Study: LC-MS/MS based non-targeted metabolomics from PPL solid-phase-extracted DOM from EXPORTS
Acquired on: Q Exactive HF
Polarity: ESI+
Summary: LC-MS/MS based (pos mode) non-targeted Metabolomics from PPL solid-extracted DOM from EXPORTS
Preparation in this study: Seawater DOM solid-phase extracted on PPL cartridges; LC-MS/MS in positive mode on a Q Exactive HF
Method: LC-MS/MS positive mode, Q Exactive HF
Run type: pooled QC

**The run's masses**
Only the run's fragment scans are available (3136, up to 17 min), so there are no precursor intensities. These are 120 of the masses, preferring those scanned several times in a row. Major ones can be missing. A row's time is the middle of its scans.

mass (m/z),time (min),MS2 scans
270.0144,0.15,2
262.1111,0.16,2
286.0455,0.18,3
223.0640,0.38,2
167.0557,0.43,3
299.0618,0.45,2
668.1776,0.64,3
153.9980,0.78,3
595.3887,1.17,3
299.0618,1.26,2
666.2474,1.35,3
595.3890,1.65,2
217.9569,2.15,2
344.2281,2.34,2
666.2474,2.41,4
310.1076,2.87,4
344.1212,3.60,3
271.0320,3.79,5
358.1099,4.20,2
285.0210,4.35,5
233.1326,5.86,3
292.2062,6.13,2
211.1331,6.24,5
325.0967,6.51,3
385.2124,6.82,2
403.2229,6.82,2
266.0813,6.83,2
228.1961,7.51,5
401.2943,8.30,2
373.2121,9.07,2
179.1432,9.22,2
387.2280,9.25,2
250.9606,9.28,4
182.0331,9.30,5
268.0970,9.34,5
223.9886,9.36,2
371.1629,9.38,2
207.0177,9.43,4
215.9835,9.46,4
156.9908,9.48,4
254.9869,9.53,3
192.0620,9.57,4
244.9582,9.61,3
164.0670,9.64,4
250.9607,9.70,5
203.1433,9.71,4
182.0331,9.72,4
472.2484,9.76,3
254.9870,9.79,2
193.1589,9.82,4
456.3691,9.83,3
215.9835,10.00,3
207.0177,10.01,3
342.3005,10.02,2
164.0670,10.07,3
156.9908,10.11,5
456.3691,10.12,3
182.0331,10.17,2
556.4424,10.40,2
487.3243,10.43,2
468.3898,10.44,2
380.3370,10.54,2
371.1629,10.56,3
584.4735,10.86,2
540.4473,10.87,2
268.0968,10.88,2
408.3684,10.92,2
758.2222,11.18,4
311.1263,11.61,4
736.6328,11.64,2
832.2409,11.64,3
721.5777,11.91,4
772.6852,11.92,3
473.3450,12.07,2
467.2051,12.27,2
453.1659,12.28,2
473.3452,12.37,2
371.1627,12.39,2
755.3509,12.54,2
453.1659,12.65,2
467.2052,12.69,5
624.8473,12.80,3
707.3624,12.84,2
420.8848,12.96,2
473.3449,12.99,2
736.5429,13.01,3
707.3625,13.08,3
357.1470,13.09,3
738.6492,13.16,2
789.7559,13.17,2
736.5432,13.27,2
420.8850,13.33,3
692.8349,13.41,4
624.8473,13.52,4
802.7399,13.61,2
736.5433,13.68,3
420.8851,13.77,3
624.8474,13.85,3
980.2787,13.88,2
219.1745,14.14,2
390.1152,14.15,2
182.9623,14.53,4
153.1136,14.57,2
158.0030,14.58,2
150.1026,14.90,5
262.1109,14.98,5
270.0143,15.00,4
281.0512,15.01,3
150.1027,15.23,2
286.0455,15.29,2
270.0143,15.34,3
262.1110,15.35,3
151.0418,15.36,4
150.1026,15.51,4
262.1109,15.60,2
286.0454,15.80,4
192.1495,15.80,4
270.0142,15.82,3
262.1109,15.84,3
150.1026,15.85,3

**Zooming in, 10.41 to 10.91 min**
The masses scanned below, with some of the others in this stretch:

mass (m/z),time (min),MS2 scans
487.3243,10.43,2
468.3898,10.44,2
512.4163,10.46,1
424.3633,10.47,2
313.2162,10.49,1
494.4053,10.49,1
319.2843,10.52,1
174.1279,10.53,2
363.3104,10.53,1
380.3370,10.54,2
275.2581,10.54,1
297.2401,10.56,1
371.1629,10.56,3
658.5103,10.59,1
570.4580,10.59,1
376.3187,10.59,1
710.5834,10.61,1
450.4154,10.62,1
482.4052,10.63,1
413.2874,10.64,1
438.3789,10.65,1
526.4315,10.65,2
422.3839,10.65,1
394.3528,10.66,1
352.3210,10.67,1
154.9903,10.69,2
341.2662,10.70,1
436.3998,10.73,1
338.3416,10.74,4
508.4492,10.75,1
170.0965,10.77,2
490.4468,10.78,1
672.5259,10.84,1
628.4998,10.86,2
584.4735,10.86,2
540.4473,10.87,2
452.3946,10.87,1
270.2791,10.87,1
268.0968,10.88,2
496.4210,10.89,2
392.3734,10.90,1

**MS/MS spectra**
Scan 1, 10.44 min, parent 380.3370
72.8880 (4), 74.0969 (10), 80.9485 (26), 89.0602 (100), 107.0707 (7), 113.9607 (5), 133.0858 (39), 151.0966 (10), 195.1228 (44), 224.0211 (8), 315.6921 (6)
[M+NH4]+ of C20H42O5; a weak lead is 3,6,9,12-Tetraoxatetracosan-1-ol, CCCCCCCCCCCCOCCOCCOCCOCCO or something close to it. (p = 0.51).
Peak formulas, by exact mass: 107.0707 = C4H11O3+; 151.0966 = C6H15O4+; 195.1228 = C8H19O5+

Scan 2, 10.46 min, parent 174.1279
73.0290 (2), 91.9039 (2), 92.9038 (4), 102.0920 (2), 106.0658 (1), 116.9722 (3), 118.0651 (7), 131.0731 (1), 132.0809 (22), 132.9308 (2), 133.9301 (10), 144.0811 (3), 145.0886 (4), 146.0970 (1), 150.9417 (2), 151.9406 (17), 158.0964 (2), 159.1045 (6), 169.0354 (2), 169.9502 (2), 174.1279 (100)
[M+H]+ of C12H15N, probably 2,2,4-Trimethyl-1,2-dihydroquinoline, CC1=CC(C)(C)Nc2ccccc21. (p = 0.81).
Peak formulas, by exact mass: 106.0658 = C7H8N+; 118.0651 = C8H8N+; 132.0809 = C9H10N+; 144.0811 = C10H10N+; 145.0886 = C10H11N+•; 146.0970 = C10H12N+; 158.0964 = C11H12N+; 159.1045 = C11H13N+•; 174.1279 = C12H16N+ (precursor)
Ranked candidates for C12H15N [M+H]+: 2,2,4-Trimethyl-1,2-dihydroquinoline, CC1=CC(C)(C)Nc2ccccc21 0.81; none of these 0.19

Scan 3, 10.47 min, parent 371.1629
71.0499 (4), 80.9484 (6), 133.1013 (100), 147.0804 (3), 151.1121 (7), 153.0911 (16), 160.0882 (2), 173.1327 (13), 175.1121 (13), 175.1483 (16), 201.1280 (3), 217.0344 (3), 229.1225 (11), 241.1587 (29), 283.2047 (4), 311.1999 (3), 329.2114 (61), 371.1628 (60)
Reads as siloxane background ion. A better scan would help confirm this. (p = 0.93)

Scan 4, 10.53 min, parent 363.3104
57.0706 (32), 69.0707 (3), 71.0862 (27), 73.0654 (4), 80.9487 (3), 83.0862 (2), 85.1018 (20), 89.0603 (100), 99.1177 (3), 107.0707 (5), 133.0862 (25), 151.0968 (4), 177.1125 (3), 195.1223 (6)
Elutes with scan 1, and the two masses fit one molecule, C20H42O5, as [M+NH4]+ there and [M+H]+ here. Neutral formula C20H42O5 ([M+H]+); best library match 3,6,9,12-Tetraoxatetracosan-1-ol, SMILES CCCCCCCCCCCCOCCOCCOCCOCCO. Chain isomers are possible.
Peak formulas, by exact mass: 57.0706 = C4H9+; 69.0707 = C5H9+; 71.0862 = C5H11+; 73.0654 = C4H9O+; 83.0862 = C6H11+; 85.1018 = C6H13+; 99.1177 = C7H15+; 107.0707 = C4H11O3+; 151.0968 = C6H15O4+; 195.1223 = C8H19O5+

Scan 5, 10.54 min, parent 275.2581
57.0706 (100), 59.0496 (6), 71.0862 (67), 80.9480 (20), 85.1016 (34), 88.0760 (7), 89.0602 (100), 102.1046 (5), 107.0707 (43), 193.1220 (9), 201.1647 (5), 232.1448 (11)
[M+H]+ of C16H34O3; a weak lead is 2-(2-dodecoxyethoxy)ethanol, CCCCCCCCCCCCOCCOCCO or something close to it. (p = 0.62).
Peak formulas, by exact mass: 57.0706 = C4H9+; 59.0496 = C3H7O+; 71.0862 = C5H11+; 85.1016 = C6H13+; 107.0707 = C4H11O3+

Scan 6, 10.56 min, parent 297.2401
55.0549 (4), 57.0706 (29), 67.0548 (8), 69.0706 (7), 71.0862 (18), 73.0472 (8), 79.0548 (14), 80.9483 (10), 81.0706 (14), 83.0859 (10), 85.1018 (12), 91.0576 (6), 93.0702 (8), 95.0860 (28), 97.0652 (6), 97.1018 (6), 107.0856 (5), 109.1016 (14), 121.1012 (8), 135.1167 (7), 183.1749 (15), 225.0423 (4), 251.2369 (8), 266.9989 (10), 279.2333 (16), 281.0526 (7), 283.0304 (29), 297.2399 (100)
Comes out with scan 5, and together they fit one molecule, C16H34O3, as [M+H]+ there and [M+Na]+ here. So this ion is probably C16H34NaO3+.
Peak formulas, by exact mass: 55.0549 = C4H7+; 57.0706 = C4H9+; 67.0548 = C5H7+; 69.0706 = C5H9+; 71.0862 = C5H11+; 79.0548 = C6H7+; 81.0706 = C6H9+; 83.0859 = C6H11+; 85.1018 = C6H13+; 93.0702 = C7H9+; 95.0860 = C7H11+; 97.0652 = C6H9O+; 97.1018 = C7H13+; 107.0856 = C8H11+; 109.1016 = C8H13+; 121.1012 = C9H13+; 135.1167 = C10H15+; 183.1749 = C12H23O+; 297.2399 = C16H34NaO3+ (precursor)

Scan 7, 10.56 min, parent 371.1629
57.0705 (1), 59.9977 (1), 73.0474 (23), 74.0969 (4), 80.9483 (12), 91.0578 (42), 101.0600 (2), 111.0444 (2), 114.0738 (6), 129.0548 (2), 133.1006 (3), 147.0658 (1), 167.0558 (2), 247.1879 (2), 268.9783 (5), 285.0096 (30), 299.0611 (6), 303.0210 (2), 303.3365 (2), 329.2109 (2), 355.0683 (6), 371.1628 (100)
Reads as siloxane background ion. (p = 0.95)

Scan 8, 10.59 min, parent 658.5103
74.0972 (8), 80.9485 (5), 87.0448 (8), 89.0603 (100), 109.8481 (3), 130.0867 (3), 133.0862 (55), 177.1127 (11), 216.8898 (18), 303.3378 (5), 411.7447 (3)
C33H72NO11+; most likely C33H68O11 as [M+NH4]+. No structure assigned. (p = 0.76).
Peak formulas, by exact mass: 87.0448 = C4H7O2+; 89.0603 = C4H9O2+; 133.0862 = C6H13O3+; 177.1127 = C8H17O4+
Ranked candidates for C33H68O11 [M+NH4]+: C13-Alcohol-10-ethoxylate, CCCCCCCCCCCCCOCCOCCOCCOCCOCCOCCOCCOCCOCCOCCO 0.23; CCCCCCCCCCCC(C)OCCOCCOCCOCCOCCOCCOCCOCCOCCOCCO 0.20; CC(C)CCCCCCCCCCOCCOCCOCCOCCOCCOCCOCCOCCOCCOCCO 0.05; none of these 0.52

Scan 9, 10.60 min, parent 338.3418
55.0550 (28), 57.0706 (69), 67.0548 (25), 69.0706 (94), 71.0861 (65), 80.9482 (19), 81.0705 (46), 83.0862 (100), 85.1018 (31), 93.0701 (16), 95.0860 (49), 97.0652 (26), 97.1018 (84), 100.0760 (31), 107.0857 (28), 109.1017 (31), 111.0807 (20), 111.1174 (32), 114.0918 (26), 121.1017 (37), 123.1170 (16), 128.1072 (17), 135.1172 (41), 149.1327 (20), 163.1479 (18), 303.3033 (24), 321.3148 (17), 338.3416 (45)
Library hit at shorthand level: FA 22:1 amide | C22H43NO | [M+H]+. Double-bond position and branching are not determined.
Peak formulas, by exact mass: 55.0550 = C4H7+; 57.0706 = C4H9+; 67.0548 = C5H7+; 69.0706 = C5H9+; 71.0861 = C5H11+; 81.0705 = C6H9+; 83.0862 = C6H11+; 85.1018 = C6H13+; 93.0701 = C7H9+; 95.0860 = C7H11+; 97.0652 = C6H9O+; 97.1018 = C7H13+; 100.0760 = C5H10NO+; 107.0857 = C8H11+; 109.1017 = C8H13+; 111.0807 = C7H11O+; 111.1174 = C8H15+; 114.0918 = C6H12NO+; 121.1017 = C9H13+; 123.1170 = C9H15+; 128.1072 = C7H14NO+; 135.1172 = C10H15+; 149.1327 = C11H17+; 163.1479 = C12H19+; 338.3416 = C22H44NO+ (precursor)

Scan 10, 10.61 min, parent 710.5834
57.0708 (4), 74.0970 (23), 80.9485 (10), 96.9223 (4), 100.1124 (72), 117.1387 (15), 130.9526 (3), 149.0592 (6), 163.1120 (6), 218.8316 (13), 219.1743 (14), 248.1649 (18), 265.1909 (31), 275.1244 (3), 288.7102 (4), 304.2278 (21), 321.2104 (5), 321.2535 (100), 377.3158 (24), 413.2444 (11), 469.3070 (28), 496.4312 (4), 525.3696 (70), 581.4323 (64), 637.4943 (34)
Fragments with one fitting formula: 163.1120 C11H15O+, 117.1387 C6H17N2+, 100.1124 C6H14N+, 74.0970 C4H12N+.

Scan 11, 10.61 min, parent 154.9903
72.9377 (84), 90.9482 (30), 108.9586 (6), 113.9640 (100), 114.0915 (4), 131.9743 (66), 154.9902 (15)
Reads as inorganic or metal-containing ion. (p = 0.80)

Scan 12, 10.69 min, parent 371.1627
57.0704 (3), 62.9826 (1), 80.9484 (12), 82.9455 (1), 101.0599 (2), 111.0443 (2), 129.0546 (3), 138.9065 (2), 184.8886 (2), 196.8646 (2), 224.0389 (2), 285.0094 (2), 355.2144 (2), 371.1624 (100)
Reads as siloxane background ion. A better scan would help confirm this. (p = 0.93)

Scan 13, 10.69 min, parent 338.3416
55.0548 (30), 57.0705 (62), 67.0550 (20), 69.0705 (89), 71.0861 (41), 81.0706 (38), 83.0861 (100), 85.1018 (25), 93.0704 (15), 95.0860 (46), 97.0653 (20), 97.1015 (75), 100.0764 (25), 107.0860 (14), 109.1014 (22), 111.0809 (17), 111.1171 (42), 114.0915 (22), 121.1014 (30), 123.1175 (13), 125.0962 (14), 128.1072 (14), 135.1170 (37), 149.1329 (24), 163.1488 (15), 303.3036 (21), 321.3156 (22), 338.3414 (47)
[M+H]+ of FA 22:1 amide, C22H43NO; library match, given at the level the spectrum supports.
Peak formulas, by exact mass: 55.0548 = C4H7+; 57.0705 = C4H9+; 67.0550 = C5H7+; 69.0705 = C5H9+; 71.0861 = C5H11+; 81.0706 = C6H9+; 83.0861 = C6H11+; 85.1018 = C6H13+; 93.0704 = C7H9+; 95.0860 = C7H11+; 97.0653 = C6H9O+; 97.1015 = C7H13+; 100.0764 = C5H10NO+; 107.0860 = C8H11+; 109.1014 = C8H13+; 111.0809 = C7H11O+; 111.1171 = C8H15+; 114.0915 = C6H12NO+; 121.1014 = C9H13+; 123.1175 = C9H15+; 125.0962 = C8H13O+; 128.1072 = C7H14NO+; 135.1170 = C10H15+; 149.1329 = C11H17+; 163.1488 = C12H19+; 321.3156 = C22H41O+; 338.3414 = C22H44NO+ (precursor)

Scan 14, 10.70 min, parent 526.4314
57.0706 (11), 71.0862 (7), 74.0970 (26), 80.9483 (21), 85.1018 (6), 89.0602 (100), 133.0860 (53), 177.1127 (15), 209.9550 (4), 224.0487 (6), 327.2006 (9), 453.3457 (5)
Ion formula probably C27H60NO8+. (p = 0.62).
Peak formulas, by exact mass: 57.0706 = C4H9+; 71.0862 = C5H11+; 85.1018 = C6H13+

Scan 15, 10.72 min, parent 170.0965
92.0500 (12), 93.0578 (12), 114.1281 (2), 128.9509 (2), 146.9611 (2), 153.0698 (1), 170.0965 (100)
Ion formula C12H12N+; adduct and structure open. (p = 1.00). Likely class: Benzene and substituted derivatives.
Peak formulas, by exact mass: 92.0500 = C6H6N+; 93.0578 = C6H7N+•; 153.0698 = C12H9+; 170.0965 = C12H12N+ (precursor)

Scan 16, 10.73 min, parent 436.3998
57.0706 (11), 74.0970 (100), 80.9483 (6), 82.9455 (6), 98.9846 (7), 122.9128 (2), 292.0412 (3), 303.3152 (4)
Ion formula C24H54NO5+; adduct and structure open. A better scan would help confirm this. (p = 0.97).
Peak formulas, by exact mass: 57.0706 = C4H9+

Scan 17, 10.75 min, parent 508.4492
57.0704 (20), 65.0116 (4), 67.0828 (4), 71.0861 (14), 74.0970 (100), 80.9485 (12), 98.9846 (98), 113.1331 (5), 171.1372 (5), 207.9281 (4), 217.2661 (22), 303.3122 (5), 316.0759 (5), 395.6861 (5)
Formula candidates: C28H63NO4P+ 0.79. Assuming C28H63NO4P+: assigned ions: 113.1331 C8H17+, 98.9846 H4O4P+, 74.0970 C4H12N+, 71.0861 C5H11+, 57.0704 C4H9+.

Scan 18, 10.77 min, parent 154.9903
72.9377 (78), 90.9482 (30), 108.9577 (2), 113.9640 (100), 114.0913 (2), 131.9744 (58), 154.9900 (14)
Reads as inorganic or metal-containing ion. (p = 0.80)

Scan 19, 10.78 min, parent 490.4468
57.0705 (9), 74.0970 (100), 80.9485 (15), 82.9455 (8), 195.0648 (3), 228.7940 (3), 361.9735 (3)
Ion formula probably C28H60NO5+. (p = 0.71).
Peak formulas, by exact mass: 57.0705 = C4H9+

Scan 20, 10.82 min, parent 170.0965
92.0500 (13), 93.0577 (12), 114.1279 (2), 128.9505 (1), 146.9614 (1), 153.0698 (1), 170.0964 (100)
Ion formula C12H12N+; adduct and structure open. (p = 1.00). Likely class: Benzene and substituted derivatives.
Peak formulas, by exact mass: 92.0500 = C6H6N+; 93.0577 = C6H7N+•; 153.0698 = C12H9+; 170.0964 = C12H12N+ (precursor)

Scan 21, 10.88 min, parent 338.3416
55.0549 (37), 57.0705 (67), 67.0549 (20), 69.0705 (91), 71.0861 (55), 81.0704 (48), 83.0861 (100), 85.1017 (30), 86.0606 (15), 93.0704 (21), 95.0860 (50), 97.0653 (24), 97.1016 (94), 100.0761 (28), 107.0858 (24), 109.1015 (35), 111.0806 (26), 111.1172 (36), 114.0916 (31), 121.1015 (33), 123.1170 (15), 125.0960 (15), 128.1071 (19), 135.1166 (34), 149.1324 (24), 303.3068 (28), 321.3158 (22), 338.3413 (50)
Lipid FA 22:1 amide (C22H43NO, [M+H]+), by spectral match.
Peak formulas, by exact mass: 55.0549 = C4H7+; 57.0705 = C4H9+; 67.0549 = C5H7+; 69.0705 = C5H9+; 71.0861 = C5H11+; 81.0704 = C6H9+; 83.0861 = C6H11+; 85.1017 = C6H13+; 86.0606 = C4H8NO+; 93.0704 = C7H9+; 95.0860 = C7H11+; 97.0653 = C6H9O+; 97.1016 = C7H13+; 100.0761 = C5H10NO+; 107.0858 = C8H11+; 109.1015 = C8H13+; 111.0806 = C7H11O+; 111.1172 = C8H15+; 114.0916 = C6H12NO+; 121.1015 = C9H13+; 123.1170 = C9H15+; 125.0960 = C8H13O+; 128.1071 = C7H14NO+; 135.1166 = C10H15+; 149.1324 = C11H17+; 321.3158 = C22H41O+; 338.3413 = C22H44NO+ (precursor)

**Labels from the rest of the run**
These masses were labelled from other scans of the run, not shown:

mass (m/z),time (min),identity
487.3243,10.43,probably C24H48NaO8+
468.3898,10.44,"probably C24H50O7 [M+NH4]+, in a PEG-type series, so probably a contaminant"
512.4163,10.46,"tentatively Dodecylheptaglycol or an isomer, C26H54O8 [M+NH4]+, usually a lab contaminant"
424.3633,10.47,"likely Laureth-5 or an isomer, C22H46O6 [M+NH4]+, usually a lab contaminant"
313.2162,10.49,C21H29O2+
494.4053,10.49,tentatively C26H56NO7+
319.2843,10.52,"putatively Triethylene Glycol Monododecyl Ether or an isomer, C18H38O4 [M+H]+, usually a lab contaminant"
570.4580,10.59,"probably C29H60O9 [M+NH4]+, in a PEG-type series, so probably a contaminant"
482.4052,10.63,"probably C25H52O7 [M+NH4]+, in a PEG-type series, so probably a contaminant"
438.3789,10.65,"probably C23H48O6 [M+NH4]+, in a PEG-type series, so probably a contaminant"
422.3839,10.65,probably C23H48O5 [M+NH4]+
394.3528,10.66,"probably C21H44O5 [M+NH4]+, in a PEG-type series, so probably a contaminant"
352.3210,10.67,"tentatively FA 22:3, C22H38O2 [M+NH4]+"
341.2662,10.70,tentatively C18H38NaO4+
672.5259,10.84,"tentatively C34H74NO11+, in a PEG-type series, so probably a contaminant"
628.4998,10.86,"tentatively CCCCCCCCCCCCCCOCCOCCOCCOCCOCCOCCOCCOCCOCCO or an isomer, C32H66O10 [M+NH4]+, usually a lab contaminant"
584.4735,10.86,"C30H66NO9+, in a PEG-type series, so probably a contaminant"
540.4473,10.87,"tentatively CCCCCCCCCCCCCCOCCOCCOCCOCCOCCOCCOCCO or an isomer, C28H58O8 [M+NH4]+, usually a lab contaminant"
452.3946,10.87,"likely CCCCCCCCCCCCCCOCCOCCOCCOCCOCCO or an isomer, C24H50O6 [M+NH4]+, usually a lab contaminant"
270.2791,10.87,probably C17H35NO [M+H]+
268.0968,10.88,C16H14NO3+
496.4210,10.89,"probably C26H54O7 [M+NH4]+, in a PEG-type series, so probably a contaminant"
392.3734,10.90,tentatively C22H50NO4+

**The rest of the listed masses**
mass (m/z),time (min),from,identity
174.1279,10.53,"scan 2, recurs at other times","likely 2,2,4-Trimethyl-1,2-dihydroquinoline, C12H15N [M+H]+, usually a lab contaminant (perhaps background, or a peak's tail)"
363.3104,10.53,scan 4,"putatively 3,6,9,12-Tetraoxatetracosan-1-ol or an isomer, C20H42O5 [M+H]+, usually a lab contaminant"
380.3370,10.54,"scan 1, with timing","probably [M+NH4]+ of the molecule that gives 363.3104 (putatively 3,6,9,12-Tetraoxatetracosan-1-ol or an isomer), usually a lab contaminant"
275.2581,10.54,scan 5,"tentatively 2-(2-dodecoxyethoxy)ethanol or an isomer, C16H34O3 [M+H]+, usually a lab contaminant"
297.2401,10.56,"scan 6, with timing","probably [M+Na]+ of the molecule that gives 275.2581 (tentatively 2-(2-dodecoxyethoxy)ethanol or an isomer), usually a lab contaminant"
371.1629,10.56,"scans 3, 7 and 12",probably a siloxane background ion
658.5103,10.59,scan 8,probably C33H68O11 [M+NH4]+
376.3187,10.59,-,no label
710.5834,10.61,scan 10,no label
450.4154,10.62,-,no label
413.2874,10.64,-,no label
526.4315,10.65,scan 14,"tentatively C27H60NO8+, in a PEG-type series, so probably a contaminant"
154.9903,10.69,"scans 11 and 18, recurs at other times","probably an inorganic or metal-containing ion (perhaps background, or a peak's tail)"
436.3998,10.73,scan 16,probably C24H54NO5+
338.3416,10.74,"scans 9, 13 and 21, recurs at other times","putatively FA 22:1 amide, C22H43NO [M+H]+, usually a lab contaminant (perhaps background, or a peak's tail)"
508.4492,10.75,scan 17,no label
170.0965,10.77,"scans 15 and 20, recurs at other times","C12H12N+ (perhaps background, or a peak's tail)"
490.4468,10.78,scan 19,tentatively C28H60NO5+

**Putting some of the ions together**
- At 10.53 min, 2 masses probably come from one molecule, putatively 3,6,9,12-Tetraoxatetracosan-1-ol or an isomer (C20H42O5), usually a lab contaminant: 363.3104 [M+H]+ and 380.3370 [M+NH4]+.
- At 10.54 min, 2 masses probably come from one molecule, tentatively 2-(2-dodecoxyethoxy)ethanol or an isomer (C16H34O3), usually a lab contaminant: 275.2581 [M+H]+ and 297.2401 [M+Na]+.